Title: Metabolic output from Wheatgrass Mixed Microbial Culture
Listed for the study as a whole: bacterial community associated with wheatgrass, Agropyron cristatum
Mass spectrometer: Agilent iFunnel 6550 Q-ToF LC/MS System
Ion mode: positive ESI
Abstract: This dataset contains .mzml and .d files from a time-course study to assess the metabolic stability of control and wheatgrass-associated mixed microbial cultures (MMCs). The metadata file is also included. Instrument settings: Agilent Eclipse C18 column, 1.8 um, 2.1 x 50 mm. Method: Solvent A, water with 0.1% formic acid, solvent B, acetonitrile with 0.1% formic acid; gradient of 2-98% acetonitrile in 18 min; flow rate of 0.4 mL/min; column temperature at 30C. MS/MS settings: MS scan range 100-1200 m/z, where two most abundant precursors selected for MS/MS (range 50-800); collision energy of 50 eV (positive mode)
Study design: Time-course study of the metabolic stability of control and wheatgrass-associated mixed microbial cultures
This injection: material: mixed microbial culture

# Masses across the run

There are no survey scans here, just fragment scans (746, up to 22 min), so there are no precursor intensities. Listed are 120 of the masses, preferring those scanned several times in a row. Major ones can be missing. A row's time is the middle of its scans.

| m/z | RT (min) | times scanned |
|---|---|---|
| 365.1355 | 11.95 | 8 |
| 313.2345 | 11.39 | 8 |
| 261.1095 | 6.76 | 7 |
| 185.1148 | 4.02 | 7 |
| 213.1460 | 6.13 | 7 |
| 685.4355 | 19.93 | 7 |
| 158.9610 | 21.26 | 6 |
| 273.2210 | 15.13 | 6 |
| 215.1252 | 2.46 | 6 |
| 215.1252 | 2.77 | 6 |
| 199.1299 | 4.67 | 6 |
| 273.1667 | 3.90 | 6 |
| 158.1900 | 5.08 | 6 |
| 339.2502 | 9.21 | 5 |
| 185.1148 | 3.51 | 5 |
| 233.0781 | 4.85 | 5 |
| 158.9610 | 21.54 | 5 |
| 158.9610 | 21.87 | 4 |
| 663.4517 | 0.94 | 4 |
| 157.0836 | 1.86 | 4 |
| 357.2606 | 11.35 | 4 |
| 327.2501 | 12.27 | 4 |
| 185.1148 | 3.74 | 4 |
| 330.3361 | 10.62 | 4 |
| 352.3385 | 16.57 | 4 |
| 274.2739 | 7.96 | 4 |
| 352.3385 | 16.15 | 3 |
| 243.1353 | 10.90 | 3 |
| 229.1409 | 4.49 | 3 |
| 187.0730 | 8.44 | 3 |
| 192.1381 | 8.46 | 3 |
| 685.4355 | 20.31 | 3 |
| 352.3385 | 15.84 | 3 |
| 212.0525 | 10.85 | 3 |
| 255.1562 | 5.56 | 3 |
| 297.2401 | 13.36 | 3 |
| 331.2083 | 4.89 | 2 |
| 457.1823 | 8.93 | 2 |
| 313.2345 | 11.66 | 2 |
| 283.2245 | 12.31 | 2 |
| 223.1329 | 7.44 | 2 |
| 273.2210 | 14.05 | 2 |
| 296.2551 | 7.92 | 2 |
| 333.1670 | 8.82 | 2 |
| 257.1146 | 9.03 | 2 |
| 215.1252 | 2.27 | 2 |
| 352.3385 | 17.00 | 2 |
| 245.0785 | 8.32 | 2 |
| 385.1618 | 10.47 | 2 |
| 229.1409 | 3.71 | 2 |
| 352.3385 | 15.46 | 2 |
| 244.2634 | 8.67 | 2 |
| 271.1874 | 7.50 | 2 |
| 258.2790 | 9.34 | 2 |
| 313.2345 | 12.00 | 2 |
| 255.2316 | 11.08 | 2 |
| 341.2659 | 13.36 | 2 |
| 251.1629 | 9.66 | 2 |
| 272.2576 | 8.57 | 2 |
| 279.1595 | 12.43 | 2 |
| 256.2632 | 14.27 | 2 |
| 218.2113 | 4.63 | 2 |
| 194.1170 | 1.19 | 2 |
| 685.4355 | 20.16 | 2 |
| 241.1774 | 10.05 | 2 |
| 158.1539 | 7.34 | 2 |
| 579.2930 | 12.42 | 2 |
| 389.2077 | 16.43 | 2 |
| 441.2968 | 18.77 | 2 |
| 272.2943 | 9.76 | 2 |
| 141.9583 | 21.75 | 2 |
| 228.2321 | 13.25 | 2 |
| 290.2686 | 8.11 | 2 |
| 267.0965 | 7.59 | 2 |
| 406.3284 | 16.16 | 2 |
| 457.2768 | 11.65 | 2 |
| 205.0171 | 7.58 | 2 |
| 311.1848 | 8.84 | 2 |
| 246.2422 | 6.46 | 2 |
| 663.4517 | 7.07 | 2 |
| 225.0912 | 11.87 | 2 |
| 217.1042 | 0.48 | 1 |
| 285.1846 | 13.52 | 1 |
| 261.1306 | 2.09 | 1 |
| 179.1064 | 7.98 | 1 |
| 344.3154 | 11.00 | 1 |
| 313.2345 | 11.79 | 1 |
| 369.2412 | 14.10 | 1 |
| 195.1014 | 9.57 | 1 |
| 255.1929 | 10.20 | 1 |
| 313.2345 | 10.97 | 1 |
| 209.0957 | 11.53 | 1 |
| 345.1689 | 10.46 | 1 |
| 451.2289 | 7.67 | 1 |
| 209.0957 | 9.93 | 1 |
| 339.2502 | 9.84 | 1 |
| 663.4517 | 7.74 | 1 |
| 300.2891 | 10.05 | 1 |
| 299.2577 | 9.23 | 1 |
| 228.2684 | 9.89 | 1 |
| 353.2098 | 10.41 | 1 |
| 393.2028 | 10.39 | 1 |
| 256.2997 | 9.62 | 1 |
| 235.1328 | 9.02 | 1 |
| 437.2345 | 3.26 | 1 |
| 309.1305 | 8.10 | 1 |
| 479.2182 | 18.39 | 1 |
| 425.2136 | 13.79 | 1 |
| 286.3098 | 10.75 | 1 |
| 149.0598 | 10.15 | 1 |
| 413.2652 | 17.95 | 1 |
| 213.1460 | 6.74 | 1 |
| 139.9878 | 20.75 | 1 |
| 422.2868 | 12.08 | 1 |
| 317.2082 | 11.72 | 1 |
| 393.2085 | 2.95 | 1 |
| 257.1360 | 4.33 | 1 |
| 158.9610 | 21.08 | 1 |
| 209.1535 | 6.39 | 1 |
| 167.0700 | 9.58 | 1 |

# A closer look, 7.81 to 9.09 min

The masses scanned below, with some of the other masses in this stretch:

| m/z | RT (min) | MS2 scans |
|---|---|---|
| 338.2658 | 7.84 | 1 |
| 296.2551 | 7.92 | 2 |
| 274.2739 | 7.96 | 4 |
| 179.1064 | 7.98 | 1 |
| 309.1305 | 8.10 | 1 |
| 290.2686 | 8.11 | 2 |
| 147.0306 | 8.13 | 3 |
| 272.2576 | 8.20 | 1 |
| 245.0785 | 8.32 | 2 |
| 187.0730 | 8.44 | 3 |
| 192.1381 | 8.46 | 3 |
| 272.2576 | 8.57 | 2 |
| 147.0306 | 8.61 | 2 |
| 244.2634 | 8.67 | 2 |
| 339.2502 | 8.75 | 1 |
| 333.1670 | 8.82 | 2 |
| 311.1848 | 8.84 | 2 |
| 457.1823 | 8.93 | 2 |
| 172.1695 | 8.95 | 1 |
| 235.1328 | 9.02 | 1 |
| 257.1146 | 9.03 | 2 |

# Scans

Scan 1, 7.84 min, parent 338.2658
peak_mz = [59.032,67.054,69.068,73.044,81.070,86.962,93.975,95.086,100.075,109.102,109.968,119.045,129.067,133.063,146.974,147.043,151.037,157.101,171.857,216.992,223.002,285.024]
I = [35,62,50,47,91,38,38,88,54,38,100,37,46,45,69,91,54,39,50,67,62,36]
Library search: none. No formula scored well. Small ions: 109.102 C8H13+, 81.070 C6H9+, 67.054 C5H7+.

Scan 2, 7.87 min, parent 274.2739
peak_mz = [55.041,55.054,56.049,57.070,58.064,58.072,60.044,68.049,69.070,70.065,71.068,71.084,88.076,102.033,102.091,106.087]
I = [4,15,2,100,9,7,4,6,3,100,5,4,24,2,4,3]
Composition C16H36NO2+; not identified further.
Peak formulas, by exact mass: 55.054 C4H7+; 57.070 C4H9+; 58.064 C3H8N+; 68.049 C4H6N+; 70.065 C4H8N+; 88.076 C4H10NO+; 102.091 C5H12NO+
Candidates, with the chance of each: 33% Lauryldiethanolamine, CCCCCCCCCCCCN(CCO)CCO as [M+H]+; 5% 2-[2-ethyldecyl(2-hydroxyethyl)amino]ethanol, CCCCCCCCC(CC)CN(CCO)CCO as [M+H]+; 4% Palmitic acid, CCCCCCCCCCCCCCCC(=O)O as [M+NH4]+; 58% none of these

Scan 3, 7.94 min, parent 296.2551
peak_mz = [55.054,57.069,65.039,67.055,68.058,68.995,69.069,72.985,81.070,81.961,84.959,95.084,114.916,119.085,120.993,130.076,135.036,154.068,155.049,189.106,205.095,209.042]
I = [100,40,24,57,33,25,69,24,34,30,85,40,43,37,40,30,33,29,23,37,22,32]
Ion formula probably C16H35NNaO2+. This ion alone may not settle the call. Some main peaks are unassigned, so the spectrum may be mixed.

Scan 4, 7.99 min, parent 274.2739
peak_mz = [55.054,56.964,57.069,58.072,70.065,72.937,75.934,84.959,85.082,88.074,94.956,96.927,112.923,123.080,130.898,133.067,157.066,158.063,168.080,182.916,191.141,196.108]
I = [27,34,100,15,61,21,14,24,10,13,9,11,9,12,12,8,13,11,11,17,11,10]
Tentatively Lauryldiethanolamine, CCCCCCCCCCCCN(CCO)CCO or a related isomer (C16H35NO2, [M+H]+).

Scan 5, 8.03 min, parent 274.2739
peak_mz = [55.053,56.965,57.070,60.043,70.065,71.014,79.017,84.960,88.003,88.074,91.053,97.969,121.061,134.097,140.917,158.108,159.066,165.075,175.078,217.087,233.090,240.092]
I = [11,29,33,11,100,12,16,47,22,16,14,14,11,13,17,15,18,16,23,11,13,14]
Composition C16H36NO2+; not identified further. Some main peaks are unassigned, so the spectrum may be mixed.

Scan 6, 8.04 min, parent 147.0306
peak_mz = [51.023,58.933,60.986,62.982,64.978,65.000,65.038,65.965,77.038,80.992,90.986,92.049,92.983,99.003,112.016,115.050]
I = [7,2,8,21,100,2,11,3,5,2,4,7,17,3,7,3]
Likely inorganic or metal-containing ion.

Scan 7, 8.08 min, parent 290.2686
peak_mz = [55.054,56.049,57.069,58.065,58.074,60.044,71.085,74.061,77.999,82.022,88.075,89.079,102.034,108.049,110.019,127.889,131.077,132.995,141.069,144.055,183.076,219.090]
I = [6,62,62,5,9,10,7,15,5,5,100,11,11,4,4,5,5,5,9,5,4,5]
Composition C16H36NO3+; not identified further.
Peak formulas, by exact mass: 55.054 C4H7+; 56.049 C3H6N+; 57.069 C4H9+; 58.065 C3H8N+; 60.044 C2H6NO+; 71.085 C5H11+; 88.075 C4H10NO+

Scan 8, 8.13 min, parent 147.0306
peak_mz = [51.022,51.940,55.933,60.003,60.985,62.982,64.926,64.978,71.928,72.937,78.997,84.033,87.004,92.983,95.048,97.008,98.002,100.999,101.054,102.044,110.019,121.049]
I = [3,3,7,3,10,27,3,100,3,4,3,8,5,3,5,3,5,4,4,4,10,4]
Likely inorganic or metal-containing ion.

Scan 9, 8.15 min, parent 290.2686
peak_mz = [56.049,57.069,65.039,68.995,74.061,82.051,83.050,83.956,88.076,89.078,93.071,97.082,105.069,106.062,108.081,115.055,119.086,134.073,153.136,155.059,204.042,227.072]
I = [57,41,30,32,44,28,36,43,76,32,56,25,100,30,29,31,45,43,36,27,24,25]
Ion formula probably C16H36NO3+. This scan alone may not settle the call.

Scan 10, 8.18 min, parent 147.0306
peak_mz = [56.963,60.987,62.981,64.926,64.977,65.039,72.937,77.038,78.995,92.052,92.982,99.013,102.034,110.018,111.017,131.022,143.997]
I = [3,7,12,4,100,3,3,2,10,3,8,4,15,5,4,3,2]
Likely inorganic or metal-containing ion.

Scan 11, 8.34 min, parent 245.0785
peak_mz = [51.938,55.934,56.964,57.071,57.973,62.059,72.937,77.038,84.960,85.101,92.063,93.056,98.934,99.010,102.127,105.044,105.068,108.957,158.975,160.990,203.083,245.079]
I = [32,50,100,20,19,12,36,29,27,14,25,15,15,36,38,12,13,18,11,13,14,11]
Ion formula probably C12H14NaO4+. This scan alone may not settle the call. Some main peaks are unassigned, so the spectrum may be mixed.

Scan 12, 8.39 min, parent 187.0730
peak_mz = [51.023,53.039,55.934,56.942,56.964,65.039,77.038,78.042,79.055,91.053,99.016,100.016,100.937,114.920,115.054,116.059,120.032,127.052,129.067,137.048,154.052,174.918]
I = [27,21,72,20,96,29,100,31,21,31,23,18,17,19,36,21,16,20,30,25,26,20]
Ion formula probably C10H12NaO2+. Some main peaks are unassigned, so the spectrum may be mixed.

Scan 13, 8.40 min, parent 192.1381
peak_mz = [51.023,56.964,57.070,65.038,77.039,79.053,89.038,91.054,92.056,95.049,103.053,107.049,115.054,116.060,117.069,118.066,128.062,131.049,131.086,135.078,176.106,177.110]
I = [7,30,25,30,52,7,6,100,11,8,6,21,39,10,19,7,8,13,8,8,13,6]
Ion C12H18NO+, likely [M+H]+ of C12H17NO; structure open.
Peak formulas, by exact mass: 51.023 C4H3+; 57.070 C4H9+; 65.038 C5H5+; 77.039 C6H5+; 79.053 C6H7+; 89.038 C7H5+; 91.054 C7H7+; 95.049 C6H7O+ (C6H11N lost); 103.053 C8H7+ (C4H11NO lost); 107.049 C7H7O+ (C5H11N lost); 115.054 C9H7+; 117.069 C9H9+ (C3H9NO lost); 118.066 C8H8N+ (C4H10O lost); 131.086 C10H11+ (C2H7NO lost); 176.106 C11H14NO+ (CH4 lost)

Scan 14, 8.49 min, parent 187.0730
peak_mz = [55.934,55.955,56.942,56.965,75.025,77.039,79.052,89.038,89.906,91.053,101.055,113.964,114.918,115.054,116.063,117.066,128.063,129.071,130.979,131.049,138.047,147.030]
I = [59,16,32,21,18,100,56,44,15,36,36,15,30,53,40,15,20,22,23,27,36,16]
Tentatively Isoeugenol, CC=Cc1ccc(O)c(OC)c1 (C10H12O2, [M+Na]+). Some main peaks are unassigned, so the spectrum may be mixed.

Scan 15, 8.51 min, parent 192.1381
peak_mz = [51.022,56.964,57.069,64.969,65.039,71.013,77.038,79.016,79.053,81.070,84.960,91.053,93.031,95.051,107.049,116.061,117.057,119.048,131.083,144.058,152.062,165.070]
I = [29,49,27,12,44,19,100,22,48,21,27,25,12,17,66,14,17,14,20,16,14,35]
Ion C12H18NO+, likely [M+H]+ of C12H17NO; structure open.

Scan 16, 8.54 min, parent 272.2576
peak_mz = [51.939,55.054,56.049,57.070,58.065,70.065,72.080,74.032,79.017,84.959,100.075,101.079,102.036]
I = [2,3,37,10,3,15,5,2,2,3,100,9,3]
Ion C16H34NO2+, likely [M+H]+ of C16H33NO2; structure open.
Peak formulas, by exact mass: 56.049 C3H6N+; 57.070 C4H9+; 70.065 C4H8N+; 72.080 C4H10N+; 100.075 C5H10NO+
Candidates for C16H33NO2 [M+H]+, with the chance of each: 24% delmopinol, CCCC(CCC)CCCC1COCCN1CCO; 76% none of these

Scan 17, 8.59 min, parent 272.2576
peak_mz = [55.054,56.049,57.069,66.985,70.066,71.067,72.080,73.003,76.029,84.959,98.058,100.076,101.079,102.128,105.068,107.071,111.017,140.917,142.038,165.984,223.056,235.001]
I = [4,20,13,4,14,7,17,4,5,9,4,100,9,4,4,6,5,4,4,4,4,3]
Ion C16H34NO2+, likely [M+H]+ of C16H33NO2; structure open.
Peak formulas, by exact mass: 55.054 C4H7+; 56.049 C3H6N+; 57.069 C4H9+; 72.080 C4H10N+; 100.076 C5H10NO+
Candidates for C16H33NO2 [M+H]+, with the chance of each: 24% delmopinol, CCCC(CCC)CCCC1COCCN1CCO; 76% none of these

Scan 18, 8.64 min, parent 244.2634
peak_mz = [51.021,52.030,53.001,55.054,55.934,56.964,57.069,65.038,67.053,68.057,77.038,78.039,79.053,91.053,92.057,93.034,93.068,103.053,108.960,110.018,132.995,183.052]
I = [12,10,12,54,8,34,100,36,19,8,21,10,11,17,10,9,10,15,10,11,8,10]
Composition C15H34NO+; not identified further.
Peak formulas, by exact mass: 55.054 C4H7+; 57.069 C4H9+; 67.053 C5H7+

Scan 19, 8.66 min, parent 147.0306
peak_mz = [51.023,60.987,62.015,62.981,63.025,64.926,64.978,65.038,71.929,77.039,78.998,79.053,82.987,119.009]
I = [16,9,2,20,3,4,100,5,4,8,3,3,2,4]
Likely inorganic or metal-containing ion.

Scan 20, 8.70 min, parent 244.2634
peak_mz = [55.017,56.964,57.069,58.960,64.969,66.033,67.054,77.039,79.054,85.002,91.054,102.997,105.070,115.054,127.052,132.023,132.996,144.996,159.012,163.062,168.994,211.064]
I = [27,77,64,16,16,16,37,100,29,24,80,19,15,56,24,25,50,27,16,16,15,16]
Ion formula probably C15H34NO+.

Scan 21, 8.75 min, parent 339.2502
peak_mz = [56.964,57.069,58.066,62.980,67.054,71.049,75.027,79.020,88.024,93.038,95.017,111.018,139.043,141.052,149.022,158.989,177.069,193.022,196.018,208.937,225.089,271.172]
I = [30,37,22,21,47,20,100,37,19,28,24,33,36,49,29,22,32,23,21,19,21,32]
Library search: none. No formula scored well. Small ions: 111.018 C4H3N2O2+, 71.049 C4H7O+, 67.054 C5H7+, 58.066 C3H8N+.

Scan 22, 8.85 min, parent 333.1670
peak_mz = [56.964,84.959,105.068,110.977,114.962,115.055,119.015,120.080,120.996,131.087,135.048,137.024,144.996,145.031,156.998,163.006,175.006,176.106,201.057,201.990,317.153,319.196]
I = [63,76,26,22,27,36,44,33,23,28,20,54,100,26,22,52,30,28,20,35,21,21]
Ion formula probably C15H21N6O3+. This scan alone may not settle the call. Some main peaks are unassigned, so the spectrum may be mixed.

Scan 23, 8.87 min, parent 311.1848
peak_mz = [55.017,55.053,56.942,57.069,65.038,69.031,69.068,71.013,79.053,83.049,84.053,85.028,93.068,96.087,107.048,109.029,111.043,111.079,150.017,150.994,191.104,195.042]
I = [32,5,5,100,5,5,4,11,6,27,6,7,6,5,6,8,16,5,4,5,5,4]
Ion formula probably C17H27O5+. This scan alone may not settle the call.
Peak formulas, by exact mass: 55.017 C3H3O+; 57.069 C4H9+; 65.038 C5H5+; 71.013 C3H3O2+; 79.053 C6H7+; 83.049 C5H7O+; 85.028 C4H5O2+; 107.048 C7H7O+; 111.043 C6H7O2+

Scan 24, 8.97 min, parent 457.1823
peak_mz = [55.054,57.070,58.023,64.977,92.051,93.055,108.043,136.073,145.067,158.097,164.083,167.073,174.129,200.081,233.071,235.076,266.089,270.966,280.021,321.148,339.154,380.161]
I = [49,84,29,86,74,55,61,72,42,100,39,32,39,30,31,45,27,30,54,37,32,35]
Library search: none. No formula scored well. Small ions: 158.097 C11H12N+, 93.055 C3H9O3+, 57.070 C4H9+, 55.054 C4H7+.

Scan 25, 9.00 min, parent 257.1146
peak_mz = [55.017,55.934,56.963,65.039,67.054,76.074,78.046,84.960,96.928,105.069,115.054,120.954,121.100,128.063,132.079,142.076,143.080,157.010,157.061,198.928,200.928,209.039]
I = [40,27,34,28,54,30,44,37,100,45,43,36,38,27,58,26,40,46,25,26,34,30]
Composition C14H18NaO3+; not identified further. This ion alone may not settle the call. Some main peaks are unassigned, so the spectrum may be mixed.

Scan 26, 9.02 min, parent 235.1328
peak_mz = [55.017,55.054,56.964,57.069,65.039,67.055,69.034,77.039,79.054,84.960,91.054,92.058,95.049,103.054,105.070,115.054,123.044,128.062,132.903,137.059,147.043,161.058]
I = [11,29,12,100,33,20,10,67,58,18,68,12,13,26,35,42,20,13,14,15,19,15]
Ion C14H19O3+, likely [M+H]+ of C14H18O3; structure open.
Peak formulas, by exact mass: 55.017 C3H3O+; 55.054 C4H7+; 57.069 C4H9+; 65.039 C5H5+; 67.055 C5H7+; 69.034 C4H5O+; 77.039 C6H5+; 79.054 C6H7+; 91.054 C7H7+; 95.049 C6H7O+; 103.054 C8H7+; 105.070 C8H9+; 115.054 C9H7+; 123.044 C7H7O2+; 128.062 C10H8+•; 137.059 C8H9O2+ (C6H10O lost); 147.043 C9H7O2+ (C5H12O lost)

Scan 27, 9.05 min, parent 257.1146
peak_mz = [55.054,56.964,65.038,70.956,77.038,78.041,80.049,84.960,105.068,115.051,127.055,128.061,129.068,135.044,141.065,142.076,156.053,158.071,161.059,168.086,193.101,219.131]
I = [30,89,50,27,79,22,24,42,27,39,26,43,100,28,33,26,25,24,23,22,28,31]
Comes out with scan 26, and the two masses fit one molecule, C14H18O3, as [M+H]+ there and [M+Na]+ here. The ion is then C14H18NaO3+.

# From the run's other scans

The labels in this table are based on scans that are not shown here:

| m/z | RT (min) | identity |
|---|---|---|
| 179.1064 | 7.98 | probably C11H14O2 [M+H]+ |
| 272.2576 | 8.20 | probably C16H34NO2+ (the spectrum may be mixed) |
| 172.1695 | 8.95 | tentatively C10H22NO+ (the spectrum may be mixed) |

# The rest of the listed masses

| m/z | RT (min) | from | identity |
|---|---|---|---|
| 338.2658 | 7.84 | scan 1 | unknown |
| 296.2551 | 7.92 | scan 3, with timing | probably [M+Na]+ of the molecule that gives 274.2739 (tentatively Lauryldiethanolamine or an isomer), usually a lab contaminant |
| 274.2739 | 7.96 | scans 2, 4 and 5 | tentatively Lauryldiethanolamine or an isomer, C16H35NO2 [M+H]+, usually a lab contaminant |
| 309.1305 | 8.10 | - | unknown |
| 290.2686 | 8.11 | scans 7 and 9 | C16H36NO3+ |
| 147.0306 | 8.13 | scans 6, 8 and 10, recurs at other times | probably an inorganic or metal-containing ion (perhaps background, or a peak's tail) |
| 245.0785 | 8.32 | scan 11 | tentatively C12H14NaO4+ (the spectrum may be mixed) |
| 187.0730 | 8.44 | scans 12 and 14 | tentatively Isoeugenol, C10H12O2 [M+Na]+ (the spectrum may be mixed) |
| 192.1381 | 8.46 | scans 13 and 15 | probably C12H17NO [M+H]+ |
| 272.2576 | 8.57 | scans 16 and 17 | probably C16H33NO2 [M+H]+ |
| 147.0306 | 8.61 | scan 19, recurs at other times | probably an inorganic or metal-containing ion (perhaps background, or a peak's tail) |
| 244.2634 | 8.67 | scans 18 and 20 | C15H34NO+ |
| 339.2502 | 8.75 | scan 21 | unknown |
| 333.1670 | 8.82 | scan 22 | tentatively C15H21N6O3+ (the spectrum may be mixed) |
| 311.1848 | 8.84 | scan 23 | tentatively C17H27O5+ |
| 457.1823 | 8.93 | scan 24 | unknown |
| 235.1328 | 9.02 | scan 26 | probably C14H18O3 [M+H]+ |
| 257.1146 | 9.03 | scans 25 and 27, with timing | probably [M+Na]+ of the molecule that gives 235.1328 (C14H18O3) |

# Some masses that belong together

- At 7.96 min, 2 masses probably come from one molecule, tentatively Lauryldiethanolamine or an isomer (C16H35NO2), usually a lab contaminant: 274.2739 [M+H]+ and 296.2551 [M+Na]+.
- At 9.02 min, 2 masses probably come from one molecule, C14H18O3: 235.1328 [M+H]+ and 257.1146 [M+Na]+.